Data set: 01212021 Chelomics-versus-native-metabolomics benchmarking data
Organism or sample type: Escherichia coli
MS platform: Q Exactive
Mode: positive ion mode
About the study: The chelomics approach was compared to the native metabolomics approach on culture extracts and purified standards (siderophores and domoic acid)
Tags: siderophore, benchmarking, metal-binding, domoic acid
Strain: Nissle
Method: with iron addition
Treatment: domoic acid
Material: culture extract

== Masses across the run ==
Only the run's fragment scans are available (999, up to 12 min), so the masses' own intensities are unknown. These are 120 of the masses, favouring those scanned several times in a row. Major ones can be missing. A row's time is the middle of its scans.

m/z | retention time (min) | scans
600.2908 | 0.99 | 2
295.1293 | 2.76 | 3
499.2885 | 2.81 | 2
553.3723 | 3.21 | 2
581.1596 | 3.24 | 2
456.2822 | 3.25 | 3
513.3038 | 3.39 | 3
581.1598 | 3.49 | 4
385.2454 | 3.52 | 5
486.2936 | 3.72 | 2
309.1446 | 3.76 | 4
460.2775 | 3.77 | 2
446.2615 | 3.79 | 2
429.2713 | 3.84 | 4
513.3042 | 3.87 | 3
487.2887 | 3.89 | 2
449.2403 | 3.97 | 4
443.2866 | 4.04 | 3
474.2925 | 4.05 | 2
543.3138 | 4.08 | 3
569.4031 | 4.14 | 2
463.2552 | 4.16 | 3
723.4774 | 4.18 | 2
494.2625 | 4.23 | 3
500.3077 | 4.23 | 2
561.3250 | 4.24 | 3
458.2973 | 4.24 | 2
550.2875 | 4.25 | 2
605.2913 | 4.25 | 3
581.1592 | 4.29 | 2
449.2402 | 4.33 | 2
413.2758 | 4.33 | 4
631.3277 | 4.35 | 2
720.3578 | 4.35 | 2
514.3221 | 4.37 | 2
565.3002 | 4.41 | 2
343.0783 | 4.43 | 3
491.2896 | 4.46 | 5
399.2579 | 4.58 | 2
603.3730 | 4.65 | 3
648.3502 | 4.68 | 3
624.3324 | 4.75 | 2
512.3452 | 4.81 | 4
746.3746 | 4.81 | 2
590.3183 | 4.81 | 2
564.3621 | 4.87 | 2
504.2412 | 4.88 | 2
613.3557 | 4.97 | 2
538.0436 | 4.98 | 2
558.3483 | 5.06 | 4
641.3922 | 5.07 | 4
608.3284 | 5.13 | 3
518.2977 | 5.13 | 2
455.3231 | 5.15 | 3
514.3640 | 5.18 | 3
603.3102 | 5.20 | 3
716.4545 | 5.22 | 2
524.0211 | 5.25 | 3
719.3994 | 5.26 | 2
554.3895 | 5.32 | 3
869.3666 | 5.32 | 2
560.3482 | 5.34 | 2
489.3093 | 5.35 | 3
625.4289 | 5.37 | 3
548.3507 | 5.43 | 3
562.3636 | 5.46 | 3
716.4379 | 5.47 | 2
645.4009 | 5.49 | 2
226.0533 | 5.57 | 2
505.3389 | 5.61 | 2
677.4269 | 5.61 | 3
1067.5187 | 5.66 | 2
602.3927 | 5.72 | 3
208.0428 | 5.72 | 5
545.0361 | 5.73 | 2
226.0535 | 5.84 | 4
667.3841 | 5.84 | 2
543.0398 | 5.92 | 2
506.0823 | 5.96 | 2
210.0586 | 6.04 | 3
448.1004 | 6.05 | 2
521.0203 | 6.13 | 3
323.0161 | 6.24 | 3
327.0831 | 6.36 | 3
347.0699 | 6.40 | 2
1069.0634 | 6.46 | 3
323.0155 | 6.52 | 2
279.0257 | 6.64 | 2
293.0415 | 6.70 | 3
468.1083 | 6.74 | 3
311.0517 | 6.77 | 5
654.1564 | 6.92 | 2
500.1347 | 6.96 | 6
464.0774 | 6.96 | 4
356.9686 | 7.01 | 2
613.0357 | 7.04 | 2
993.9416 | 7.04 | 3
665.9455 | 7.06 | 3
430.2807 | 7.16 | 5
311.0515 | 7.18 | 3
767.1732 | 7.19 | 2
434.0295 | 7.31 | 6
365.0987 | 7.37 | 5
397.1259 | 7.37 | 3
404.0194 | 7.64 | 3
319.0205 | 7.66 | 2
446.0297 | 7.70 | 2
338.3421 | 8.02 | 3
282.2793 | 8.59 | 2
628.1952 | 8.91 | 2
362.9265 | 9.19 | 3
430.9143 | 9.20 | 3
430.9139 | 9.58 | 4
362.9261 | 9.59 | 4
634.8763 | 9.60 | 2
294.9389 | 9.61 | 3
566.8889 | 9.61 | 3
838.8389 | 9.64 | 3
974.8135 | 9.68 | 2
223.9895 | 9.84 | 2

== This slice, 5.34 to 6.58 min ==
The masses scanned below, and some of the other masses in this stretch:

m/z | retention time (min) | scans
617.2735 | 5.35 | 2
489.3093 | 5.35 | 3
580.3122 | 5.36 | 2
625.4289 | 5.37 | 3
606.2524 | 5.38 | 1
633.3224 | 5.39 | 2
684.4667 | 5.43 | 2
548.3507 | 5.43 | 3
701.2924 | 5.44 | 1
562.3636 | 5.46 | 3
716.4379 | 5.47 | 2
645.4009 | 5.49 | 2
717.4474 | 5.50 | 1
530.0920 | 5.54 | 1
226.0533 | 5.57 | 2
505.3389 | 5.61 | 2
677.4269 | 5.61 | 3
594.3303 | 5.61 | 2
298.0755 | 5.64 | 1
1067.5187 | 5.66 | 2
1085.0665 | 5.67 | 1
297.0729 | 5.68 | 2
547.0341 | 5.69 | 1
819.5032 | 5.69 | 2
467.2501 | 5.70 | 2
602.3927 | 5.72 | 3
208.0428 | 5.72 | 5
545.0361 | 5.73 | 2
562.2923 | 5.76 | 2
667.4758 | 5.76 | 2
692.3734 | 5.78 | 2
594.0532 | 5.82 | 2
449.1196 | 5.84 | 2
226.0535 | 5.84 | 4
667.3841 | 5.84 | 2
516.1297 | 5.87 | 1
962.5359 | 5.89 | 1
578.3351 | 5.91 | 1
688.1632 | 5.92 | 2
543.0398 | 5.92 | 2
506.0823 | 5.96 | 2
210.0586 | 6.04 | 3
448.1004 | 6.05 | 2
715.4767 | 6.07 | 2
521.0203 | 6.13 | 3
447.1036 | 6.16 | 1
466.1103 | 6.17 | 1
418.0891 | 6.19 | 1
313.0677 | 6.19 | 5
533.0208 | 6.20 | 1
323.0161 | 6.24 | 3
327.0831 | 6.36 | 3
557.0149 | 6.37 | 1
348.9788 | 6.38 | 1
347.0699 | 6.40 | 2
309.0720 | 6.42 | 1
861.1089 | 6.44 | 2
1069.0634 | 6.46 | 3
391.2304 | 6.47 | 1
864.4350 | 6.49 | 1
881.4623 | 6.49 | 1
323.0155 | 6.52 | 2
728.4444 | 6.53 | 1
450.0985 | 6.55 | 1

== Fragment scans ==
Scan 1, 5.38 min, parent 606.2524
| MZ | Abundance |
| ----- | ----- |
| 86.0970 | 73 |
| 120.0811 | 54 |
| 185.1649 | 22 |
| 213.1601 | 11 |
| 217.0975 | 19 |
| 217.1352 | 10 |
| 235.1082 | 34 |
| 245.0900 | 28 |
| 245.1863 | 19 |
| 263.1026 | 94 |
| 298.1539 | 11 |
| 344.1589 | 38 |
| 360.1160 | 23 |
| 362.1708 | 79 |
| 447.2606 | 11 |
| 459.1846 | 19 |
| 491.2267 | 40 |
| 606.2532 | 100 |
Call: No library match. No formula scored well. Low-mass fragments fit 120.0811 C8H10N+, 86.0970 C5H12N+.

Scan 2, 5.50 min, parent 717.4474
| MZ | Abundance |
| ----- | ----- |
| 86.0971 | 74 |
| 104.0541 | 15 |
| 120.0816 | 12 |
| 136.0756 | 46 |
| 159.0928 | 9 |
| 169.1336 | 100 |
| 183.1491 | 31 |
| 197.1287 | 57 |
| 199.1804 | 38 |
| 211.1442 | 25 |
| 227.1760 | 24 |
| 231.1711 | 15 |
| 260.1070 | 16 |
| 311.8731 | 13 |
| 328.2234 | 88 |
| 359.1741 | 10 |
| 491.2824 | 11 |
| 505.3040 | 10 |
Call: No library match. No formula scored well. Low-mass fragments fit 159.0928 C10H11N2+, 120.0816 C8H10N+, 86.0971 C5H12N+.

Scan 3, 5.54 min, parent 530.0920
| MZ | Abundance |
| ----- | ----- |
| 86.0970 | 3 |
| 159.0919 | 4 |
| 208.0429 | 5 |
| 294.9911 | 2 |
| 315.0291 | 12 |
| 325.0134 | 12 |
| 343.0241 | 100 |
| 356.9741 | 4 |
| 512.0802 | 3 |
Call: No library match. Ranked ion formulas (unconfirmed): C22H24BrF3N3O4+, score 0.10.

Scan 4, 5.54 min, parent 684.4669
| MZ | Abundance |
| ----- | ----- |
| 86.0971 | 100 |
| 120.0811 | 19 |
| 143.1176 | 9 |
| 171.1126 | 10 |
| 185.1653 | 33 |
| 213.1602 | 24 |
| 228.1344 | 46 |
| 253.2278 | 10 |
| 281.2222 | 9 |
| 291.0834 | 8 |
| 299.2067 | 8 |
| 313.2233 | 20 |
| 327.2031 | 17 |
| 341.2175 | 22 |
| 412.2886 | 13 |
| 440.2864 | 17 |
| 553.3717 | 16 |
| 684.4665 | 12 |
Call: Ion C33H62N7O8+, likely [M+H]+ of C33H61N7O8; structure open. A better scan would help confirm this.
Peak formulas, by exact mass: 86.0971 C5H12N+; 120.0811 C8H10N+; 143.1176 C7H15N2O+; 171.1126 C8H15N2O2+; 185.1653 C10H21N2O+; 213.1602 C11H21N2O2+; 228.1344 C10H18N3O3+; 253.2278 C15H29N2O+; 341.2175 C15H33O8+; 412.2886 C15H38N7O6+; 553.3717 C27H49N6O6+ loss of C6H13NO2; 684.4665 C33H62N7O8+ (precursor)

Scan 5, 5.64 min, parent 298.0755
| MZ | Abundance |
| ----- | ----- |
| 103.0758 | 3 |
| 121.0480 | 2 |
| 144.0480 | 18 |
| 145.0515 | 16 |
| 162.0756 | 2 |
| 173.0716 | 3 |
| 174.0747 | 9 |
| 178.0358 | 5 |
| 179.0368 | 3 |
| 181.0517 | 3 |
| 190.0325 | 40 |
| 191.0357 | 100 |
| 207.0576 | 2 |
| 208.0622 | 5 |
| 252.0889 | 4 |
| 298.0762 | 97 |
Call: Ion C14H12N5OS+, likely [M+H]+ of C14H11N5OS; structure open.
Possible structures for C14H11N5OS [M+H]+ (probability): CC#CC1CNC(=O)N1c1nc2c(ccc3nccn32)s1 0.11; CC#CC1CNC(=O)N1c1nc2c(ccc3[nH]cnc32)s1 0.09; CC#CC1CNC(=O)N1c1nc2c(ccc3[nH]ncc32)s1 0.07; none of these 0.73
Peak formulas, by exact mass: 145.0515 C7H5N4+ loss of C7H7NOS; 190.0325 C10H8NOS+ loss of C4H4N4; 208.0622 C11H6N5+ loss of C3H6OS; 298.0762 C14H12N5OS+ (precursor)

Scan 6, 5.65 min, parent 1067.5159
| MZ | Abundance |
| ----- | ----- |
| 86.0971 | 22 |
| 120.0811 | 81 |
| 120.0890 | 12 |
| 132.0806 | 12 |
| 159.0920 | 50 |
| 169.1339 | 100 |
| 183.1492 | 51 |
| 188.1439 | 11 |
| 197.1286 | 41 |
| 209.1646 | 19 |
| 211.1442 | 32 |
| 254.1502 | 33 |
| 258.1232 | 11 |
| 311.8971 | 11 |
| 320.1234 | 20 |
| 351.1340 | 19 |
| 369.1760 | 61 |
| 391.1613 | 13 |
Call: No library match. No formula scored well. Low-mass fragments fit 159.0920 C10H11N2+, 132.0806 C9H10N+, 120.0811 C8H10N+, 86.0971 C5H12N+.

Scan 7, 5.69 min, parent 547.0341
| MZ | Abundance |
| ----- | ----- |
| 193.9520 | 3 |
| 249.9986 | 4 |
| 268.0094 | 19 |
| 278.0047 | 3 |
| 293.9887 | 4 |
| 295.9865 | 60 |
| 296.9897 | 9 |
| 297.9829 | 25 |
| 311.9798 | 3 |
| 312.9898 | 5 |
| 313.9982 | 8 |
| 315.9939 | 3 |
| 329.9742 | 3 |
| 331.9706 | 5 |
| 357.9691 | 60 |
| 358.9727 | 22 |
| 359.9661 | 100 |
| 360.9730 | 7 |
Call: Reads as inorganic or metal-containing ion.

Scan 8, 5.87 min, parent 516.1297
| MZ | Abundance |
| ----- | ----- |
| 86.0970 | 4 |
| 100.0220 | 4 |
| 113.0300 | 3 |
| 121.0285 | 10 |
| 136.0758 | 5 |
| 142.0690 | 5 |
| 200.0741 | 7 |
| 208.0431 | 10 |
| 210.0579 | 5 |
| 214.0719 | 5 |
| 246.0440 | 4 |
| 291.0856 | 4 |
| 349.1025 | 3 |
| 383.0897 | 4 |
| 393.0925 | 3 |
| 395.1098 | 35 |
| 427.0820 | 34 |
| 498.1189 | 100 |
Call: Ion C21H30N3O6S3+, likely [M+H]+ of C21H29N3O6S3; structure open. Likely class: Carboxylic acids and derivatives.
Peak formulas, by exact mass: 100.0220 C4H6NS+; 121.0285 C7H5O2+; 136.0758 C8H10NO+; 142.0690 C7H12NS+; 200.0741 C9H14NO2S+; 208.0431 C10H10NO2S+; 395.1098 C18H23N2O4S2+ loss of C3H7NO2S; 427.0820 C18H23N2O4S3+ loss of C3H7NO2; 498.1189 C21H28N3O5S3+ loss of H2O

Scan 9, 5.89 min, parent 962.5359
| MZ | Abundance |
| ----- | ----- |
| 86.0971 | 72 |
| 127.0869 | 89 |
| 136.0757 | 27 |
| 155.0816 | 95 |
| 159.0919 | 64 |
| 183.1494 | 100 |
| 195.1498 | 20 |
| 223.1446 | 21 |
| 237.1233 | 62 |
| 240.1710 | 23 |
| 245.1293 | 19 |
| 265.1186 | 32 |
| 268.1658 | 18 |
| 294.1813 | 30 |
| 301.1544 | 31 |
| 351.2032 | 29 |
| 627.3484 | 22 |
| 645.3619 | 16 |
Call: Ion C49H72N9O11+, likely [M+H]+ of C49H71N9O11; structure open.
Peak formulas, by exact mass: 86.0971 C5H12N+; 127.0869 C6H11N2O+; 136.0757 C8H10NO+; 155.0816 C7H11N2O2+; 159.0919 C10H11N2+; 183.1494 C10H19N2O+; 195.1498 C11H19N2O+; 223.1446 C12H19N2O2+; 240.1710 C12H22N3O2+; 245.1293 C14H17N2O2+; 265.1186 C13H17N2O4+; 268.1658 C13H22N3O3+; 294.1813 C15H24N3O3+

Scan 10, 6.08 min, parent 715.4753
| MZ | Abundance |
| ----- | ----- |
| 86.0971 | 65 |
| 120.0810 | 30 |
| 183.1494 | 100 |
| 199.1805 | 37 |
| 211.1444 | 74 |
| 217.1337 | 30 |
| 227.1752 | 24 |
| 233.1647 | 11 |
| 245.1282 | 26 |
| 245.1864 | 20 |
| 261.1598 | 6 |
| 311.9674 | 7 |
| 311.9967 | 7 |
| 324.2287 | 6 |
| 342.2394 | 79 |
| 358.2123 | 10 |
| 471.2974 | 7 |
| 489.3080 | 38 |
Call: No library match. No formula scored well. Low-mass fragments fit 120.0810 C8H10N+, 86.0971 C5H12N+.

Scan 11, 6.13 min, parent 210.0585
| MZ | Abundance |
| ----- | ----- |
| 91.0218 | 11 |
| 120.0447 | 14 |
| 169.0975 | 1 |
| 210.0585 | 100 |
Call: Tentatively Aerugine, OCC1CSC(c2ccccc2O)=N1 (C10H11NO2S, [M+H]+).
Possible structures for C10H11NO2S [M+H]+ (probability): Aerugine, OCC1CSC(c2ccccc2O)=N1 0.61; none of these 0.39
Peak formulas, by exact mass: 91.0218 C3H7OS+ loss of C7H5NO; 120.0447 C7H6NO+ loss of C3H6OS; 210.0585 C10H12NO2S+ (precursor)

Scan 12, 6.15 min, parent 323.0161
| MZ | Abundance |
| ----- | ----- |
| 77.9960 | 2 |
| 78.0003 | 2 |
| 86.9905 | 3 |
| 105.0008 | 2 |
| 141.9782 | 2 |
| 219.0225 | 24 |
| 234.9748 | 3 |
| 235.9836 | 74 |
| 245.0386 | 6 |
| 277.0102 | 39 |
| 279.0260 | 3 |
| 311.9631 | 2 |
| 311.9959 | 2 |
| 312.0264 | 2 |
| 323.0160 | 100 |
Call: Ion C13H11N2O4S2+, likely [M+H]+ of C13H10N2O4S2; structure open.
Peak formulas, by exact mass: 86.9905 C3H3OS+; 219.0225 C10H7N2O2S+ loss of C3H4O2S; 235.9836 C10H6NO2S2+ loss of C3H5NO2; 245.0386 C12H9N2O2S+ loss of CH2O2S; 277.0102 C12H9N2O2S2+ loss of CH2O2; 279.0260 C12H11N2O2S2+ loss of CO2; 323.0160 C13H11N2O4S2+ (precursor)

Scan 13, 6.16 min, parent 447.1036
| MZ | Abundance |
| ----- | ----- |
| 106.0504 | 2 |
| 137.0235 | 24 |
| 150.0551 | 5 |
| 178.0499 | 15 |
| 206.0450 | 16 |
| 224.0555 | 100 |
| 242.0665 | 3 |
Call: Tentative composition C20H19N2O10+.
Peak formulas, by exact mass: 137.0235 C7H5O3+; 150.0551 C8H8NO2+; 178.0499 C9H8NO3+; 206.0450 C10H8NO4+; 224.0555 C10H10NO5+

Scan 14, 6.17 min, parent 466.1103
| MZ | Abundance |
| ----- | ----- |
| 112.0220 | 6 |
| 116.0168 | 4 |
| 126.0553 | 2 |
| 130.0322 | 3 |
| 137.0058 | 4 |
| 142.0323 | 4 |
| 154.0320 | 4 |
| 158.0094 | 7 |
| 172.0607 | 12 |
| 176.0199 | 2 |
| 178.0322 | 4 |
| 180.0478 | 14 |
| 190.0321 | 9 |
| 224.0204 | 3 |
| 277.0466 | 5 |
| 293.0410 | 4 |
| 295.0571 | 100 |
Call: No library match. Ranked ion formulas (unconfirmed): C20H24N3O6S2+, score 0.56. Top candidate: [M+H]+ of C20H23N3O6S2. Under C20H24N3O6S2+: assigned product ions: 295.0571 C13H15N2O2S2+, 190.0321 C10H8NOS+, 180.0478 C9H10NOS+, 172.0607 C7H10NO4+, 154.0320 C7H8NOS+, 142.0323 C6H8NOS+, 137.0058 C7H5OS+, 112.0220 C5H6NS+.

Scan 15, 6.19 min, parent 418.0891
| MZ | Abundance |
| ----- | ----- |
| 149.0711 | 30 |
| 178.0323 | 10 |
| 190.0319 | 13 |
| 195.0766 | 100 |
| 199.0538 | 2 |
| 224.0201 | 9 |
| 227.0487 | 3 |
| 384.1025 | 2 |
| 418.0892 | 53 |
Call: Tentative composition C19H20N3O4S2+.
Peak formulas, by exact mass: 149.0711 C8H9N2O+; 178.0323 C9H8NOS+; 190.0319 C10H8NOS+; 195.0766 C9H11N2O3+; 224.0201 C10H10NOS2+ loss of C9H10N2O3; 418.0892 C19H20N3O4S2+ (precursor)

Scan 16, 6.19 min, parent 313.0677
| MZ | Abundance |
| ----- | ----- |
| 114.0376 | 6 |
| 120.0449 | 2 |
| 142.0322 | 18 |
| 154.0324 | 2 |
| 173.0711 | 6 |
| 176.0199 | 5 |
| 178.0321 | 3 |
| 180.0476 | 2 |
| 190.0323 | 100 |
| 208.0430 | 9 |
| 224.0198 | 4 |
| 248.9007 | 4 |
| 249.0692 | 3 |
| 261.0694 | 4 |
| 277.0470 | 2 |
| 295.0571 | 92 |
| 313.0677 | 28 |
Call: Ion C13H17N2O3S2+, likely [M+H]+ of C13H16N2O3S2; structure open.
Possible structures for C13H16N2O3S2 [M+H]+ (probability): Oc1ccccc1C1=NC(C2NC(C(O)O)CS2)CS1 (in silico) 0.18; none of these 0.82
Peak formulas, by exact mass: 114.0376 C5H8NS+ loss of C8H9NO3S; 142.0322 C6H8NOS+ loss of C7H9NO2S; 173.0711 C10H9N2O+ loss of C3H8O2S2; 176.0199 C6H10NOS2+ loss of C7H7NO2; 190.0323 C10H8NOS+ loss of C3H9NO2S; 208.0430 C10H10NO2S+ loss of C3H7NOS; 224.0198 C10H10NOS2+ loss of C3H7NO2; 295.0571 C13H15N2O2S2+ loss of H2O; 313.0677 C13H17N2O3S2+ (precursor)

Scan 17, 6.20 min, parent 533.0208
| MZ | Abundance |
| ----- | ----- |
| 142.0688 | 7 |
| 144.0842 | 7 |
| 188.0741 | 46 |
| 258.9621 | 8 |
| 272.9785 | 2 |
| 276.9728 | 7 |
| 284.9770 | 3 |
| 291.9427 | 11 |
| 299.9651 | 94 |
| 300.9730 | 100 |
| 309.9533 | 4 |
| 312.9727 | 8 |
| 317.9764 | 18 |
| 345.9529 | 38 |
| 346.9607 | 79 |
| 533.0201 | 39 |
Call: Reads as inorganic or metal-containing ion.

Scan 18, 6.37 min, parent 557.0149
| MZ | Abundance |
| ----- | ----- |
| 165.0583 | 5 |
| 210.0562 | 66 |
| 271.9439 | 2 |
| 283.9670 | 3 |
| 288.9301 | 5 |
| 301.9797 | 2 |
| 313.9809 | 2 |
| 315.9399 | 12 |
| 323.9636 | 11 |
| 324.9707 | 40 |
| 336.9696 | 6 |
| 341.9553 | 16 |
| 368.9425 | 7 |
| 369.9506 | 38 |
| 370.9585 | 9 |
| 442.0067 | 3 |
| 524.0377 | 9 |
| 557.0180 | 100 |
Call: Reads as inorganic or metal-containing ion.

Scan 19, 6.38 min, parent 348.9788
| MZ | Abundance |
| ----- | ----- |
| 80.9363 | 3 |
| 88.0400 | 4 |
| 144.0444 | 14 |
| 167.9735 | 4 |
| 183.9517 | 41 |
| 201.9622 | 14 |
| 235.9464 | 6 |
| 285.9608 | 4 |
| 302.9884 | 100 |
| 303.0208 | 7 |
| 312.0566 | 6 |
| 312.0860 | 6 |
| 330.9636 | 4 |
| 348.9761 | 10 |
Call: Reads as inorganic or metal-containing ion.

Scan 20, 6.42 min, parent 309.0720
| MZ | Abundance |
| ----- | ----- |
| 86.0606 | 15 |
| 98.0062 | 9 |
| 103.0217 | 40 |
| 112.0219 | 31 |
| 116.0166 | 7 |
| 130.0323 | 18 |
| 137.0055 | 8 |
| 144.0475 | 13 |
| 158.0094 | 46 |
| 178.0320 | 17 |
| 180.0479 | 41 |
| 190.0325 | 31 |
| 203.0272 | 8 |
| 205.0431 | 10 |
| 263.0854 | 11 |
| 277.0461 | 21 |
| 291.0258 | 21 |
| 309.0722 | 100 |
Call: Ion C14H17N2O2S2+, likely [M+H]+ of C14H16N2O2S2; structure open.
Peak formulas, by exact mass: 86.0606 C4H8NO+; 98.0062 C4H4NS+; 103.0217 C4H7OS+; 112.0219 C5H6NS+ loss of C9H11NO2S; 116.0166 C4H6NOS+ loss of C10H11NOS; 130.0323 C5H8NOS+ loss of C9H9NOS; 137.0055 C7H5OS+ loss of C7H12N2OS; 144.0475 C6H10NOS+ loss of C8H7NOS; 158.0094 C6H8NS2+ loss of C8H9NO2; 178.0320 C9H8NOS+ loss of C5H9NOS; 180.0479 C9H10NOS+ loss of C5H7NOS; 190.0325 C10H8NOS+ loss of C4H9NOS; 203.0272 C10H7N2OS+ loss of C4H10OS; 205.0431 C10H9N2OS+ loss of C4H8OS; 263.0854 C13H15N2O2S+ loss of CH2S; 309.0722 C14H17N2O2S2+ (precursor)

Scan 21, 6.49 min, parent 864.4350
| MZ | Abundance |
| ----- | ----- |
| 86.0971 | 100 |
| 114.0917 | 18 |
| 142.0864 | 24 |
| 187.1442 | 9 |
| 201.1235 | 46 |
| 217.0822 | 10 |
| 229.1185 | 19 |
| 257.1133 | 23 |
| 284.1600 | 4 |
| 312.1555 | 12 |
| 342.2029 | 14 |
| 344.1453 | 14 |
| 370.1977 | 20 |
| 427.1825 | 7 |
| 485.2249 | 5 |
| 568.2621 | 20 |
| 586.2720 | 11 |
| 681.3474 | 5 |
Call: Ion C40H62N7O14+, likely [M+H]+ of C40H61N7O14; structure open.
Peak formulas, by exact mass: 86.0971 C5H12N+; 114.0917 C6H12NO+; 142.0864 C7H12NO2+; 187.1442 C9H19N2O2+; 201.1235 C9H17N2O3+; 217.0822 C8H13N2O5+; 229.1185 C10H17N2O4+; 257.1133 C11H17N2O5+; 342.2029 C16H28N3O5+; 370.1977 C17H28N3O6+; 681.3474 C31H49N6O11+ loss of C9H13NO3

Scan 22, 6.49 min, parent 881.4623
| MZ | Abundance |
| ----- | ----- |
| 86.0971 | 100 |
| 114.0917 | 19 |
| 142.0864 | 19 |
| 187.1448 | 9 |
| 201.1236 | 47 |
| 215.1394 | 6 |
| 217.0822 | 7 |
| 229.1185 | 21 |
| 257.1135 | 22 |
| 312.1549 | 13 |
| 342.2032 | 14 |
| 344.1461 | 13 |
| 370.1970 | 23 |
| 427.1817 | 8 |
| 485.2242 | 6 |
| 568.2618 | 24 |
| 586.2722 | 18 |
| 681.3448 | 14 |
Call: Comes out with scan 21, and the two masses fit one molecule, C40H61N7O14, as [M+H]+ there and [M+NH4]+ here. That would make the ion C40H65N8O14+.
Peak formulas, by exact mass: 86.0971 C5H12N+; 114.0917 C6H12NO+; 142.0864 C7H12NO2+; 187.1448 C9H19N2O2+; 201.1236 C9H17N2O3+; 215.1394 C10H19N2O3+; 217.0822 C8H13N2O5+; 229.1185 C10H17N2O4+; 257.1135 C11H17N2O5+; 342.2032 C16H28N3O5+

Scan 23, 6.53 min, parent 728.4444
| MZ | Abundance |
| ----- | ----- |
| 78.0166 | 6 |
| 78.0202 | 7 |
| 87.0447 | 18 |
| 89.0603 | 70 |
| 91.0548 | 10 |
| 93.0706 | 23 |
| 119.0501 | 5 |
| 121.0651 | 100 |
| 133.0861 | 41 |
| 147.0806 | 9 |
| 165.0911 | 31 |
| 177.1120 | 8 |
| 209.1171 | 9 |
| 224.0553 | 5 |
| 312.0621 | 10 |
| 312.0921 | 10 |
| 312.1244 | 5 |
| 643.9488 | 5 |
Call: Tentatively OCCOCCOCCOCCOCCOCCOCCOCCOCCOCCOCCOCCOCCOCCOc1ccccc1 (C34H62O15, [M+NH4]+).
Possible structures for C34H62O15 [M+NH4]+ (probability): OCCOCCOCCOCCOCCOCCOCCOCCOCCOCCOCCOCCOCCOCCOc1ccccc1 0.63; none of these 0.37
Peak formulas, by exact mass: 87.0447 C4H7O2+; 89.0603 C4H9O2+; 91.0548 C7H7+; 93.0706 C7H9+; 119.0501 C8H7O+; 121.0651 C8H9O+; 133.0861 C6H13O3+; 147.0806 C10H11O+; 165.0911 C10H13O2+; 177.1120 C8H17O4+; 209.1171 C12H17O3+; 224.0553 C10H10NO5+; 312.1244 C18H18NO4+

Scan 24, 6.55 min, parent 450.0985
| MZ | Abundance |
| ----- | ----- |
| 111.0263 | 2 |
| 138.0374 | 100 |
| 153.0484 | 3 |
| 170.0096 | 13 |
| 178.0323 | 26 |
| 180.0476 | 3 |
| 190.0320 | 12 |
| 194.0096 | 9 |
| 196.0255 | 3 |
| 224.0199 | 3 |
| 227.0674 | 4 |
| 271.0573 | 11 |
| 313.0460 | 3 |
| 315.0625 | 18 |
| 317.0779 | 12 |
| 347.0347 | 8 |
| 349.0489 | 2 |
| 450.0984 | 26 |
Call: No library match. Ranked ion formulas (unconfirmed): C19H20N3O8S+, score 0.16. Low-mass fragments fit 170.0096 C6H4NO5+.

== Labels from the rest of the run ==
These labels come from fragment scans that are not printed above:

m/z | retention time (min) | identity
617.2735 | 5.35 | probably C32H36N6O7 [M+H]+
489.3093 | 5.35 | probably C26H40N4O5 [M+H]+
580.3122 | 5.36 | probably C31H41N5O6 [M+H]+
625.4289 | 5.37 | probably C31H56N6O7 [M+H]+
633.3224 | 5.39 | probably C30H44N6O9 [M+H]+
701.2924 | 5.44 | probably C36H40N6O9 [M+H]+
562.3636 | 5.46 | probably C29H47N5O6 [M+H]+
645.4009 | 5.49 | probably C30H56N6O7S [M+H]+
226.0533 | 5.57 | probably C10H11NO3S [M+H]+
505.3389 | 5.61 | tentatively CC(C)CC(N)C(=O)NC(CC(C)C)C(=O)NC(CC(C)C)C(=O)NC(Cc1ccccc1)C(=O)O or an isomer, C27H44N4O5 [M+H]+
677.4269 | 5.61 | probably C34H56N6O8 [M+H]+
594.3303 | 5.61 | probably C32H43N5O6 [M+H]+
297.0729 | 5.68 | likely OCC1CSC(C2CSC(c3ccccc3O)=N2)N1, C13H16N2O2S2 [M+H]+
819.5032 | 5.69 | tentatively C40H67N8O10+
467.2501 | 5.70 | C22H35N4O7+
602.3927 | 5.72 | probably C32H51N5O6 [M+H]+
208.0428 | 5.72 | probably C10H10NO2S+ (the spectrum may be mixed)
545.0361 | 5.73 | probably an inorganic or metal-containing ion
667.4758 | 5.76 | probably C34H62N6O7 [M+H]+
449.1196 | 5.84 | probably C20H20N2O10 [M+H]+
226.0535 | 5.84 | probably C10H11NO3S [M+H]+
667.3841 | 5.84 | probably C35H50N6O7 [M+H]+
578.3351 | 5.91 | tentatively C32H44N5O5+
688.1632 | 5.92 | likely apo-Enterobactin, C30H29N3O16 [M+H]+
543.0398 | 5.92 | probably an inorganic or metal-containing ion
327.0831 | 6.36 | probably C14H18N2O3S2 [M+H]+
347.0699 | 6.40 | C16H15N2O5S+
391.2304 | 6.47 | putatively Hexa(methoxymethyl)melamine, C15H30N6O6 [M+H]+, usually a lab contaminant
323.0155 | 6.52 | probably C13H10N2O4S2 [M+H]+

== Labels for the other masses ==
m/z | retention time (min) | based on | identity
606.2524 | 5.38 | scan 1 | unlabelled
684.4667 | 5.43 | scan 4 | probably C33H61N7O8 [M+H]+
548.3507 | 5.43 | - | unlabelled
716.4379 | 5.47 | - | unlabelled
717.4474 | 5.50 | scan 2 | unlabelled
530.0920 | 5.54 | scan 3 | unlabelled
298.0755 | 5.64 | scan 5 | probably C14H11N5OS [M+H]+
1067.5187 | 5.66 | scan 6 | unlabelled
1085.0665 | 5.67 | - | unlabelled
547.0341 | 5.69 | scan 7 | probably an inorganic or metal-containing ion
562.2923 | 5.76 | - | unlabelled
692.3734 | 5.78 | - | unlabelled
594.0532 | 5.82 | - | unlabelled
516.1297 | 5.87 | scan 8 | probably C21H29N3O6S3 [M+H]+
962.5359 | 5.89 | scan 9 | probably C49H71N9O11 [M+H]+
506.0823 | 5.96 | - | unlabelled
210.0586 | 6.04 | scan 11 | tentatively Aerugine, C10H11NO2S [M+H]+
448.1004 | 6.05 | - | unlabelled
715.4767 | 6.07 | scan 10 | unlabelled
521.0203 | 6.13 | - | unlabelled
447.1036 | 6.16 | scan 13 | tentatively C20H19N2O10+
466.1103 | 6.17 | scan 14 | unlabelled
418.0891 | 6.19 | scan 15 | tentatively C19H20N3O4S2+
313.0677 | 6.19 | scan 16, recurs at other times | probably C13H16N2O3S2 [M+H]+ (perhaps background, or a peak's tail)
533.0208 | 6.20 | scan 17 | probably an inorganic or metal-containing ion
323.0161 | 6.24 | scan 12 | probably C13H10N2O4S2 [M+H]+
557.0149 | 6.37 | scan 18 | probably an inorganic or metal-containing ion
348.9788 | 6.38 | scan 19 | probably an inorganic or metal-containing ion
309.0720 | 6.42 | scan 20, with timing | probably [M+H-H2O]+ of the molecule that gives 327.0831 (C14H18N2O3S2)
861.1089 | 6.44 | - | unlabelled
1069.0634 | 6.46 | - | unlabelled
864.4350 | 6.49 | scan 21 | probably C40H61N7O14 [M+H]+
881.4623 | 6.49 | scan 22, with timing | probably [M+NH4]+ of the molecule that gives 864.4350 (C40H61N7O14)
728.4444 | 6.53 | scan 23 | tentatively OCCOCCOCCOCCOCCOCCOCCOCCOCCOCCOCCOCCOCCOCCOc1ccccc1, C34H62O15 [M+NH4]+, usually a lab contaminant
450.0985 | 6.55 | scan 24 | unlabelled

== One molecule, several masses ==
- At 6.36 min, 2 masses probably come from one molecule, C14H18N2O3S2: 327.0831 [M+H]+ and 309.0720 [M+H-H2O]+.
- At 6.49 min, 2 masses probably come from one molecule, C40H61N7O14: 864.4350 [M+H]+ and 881.4623 [M+NH4]+.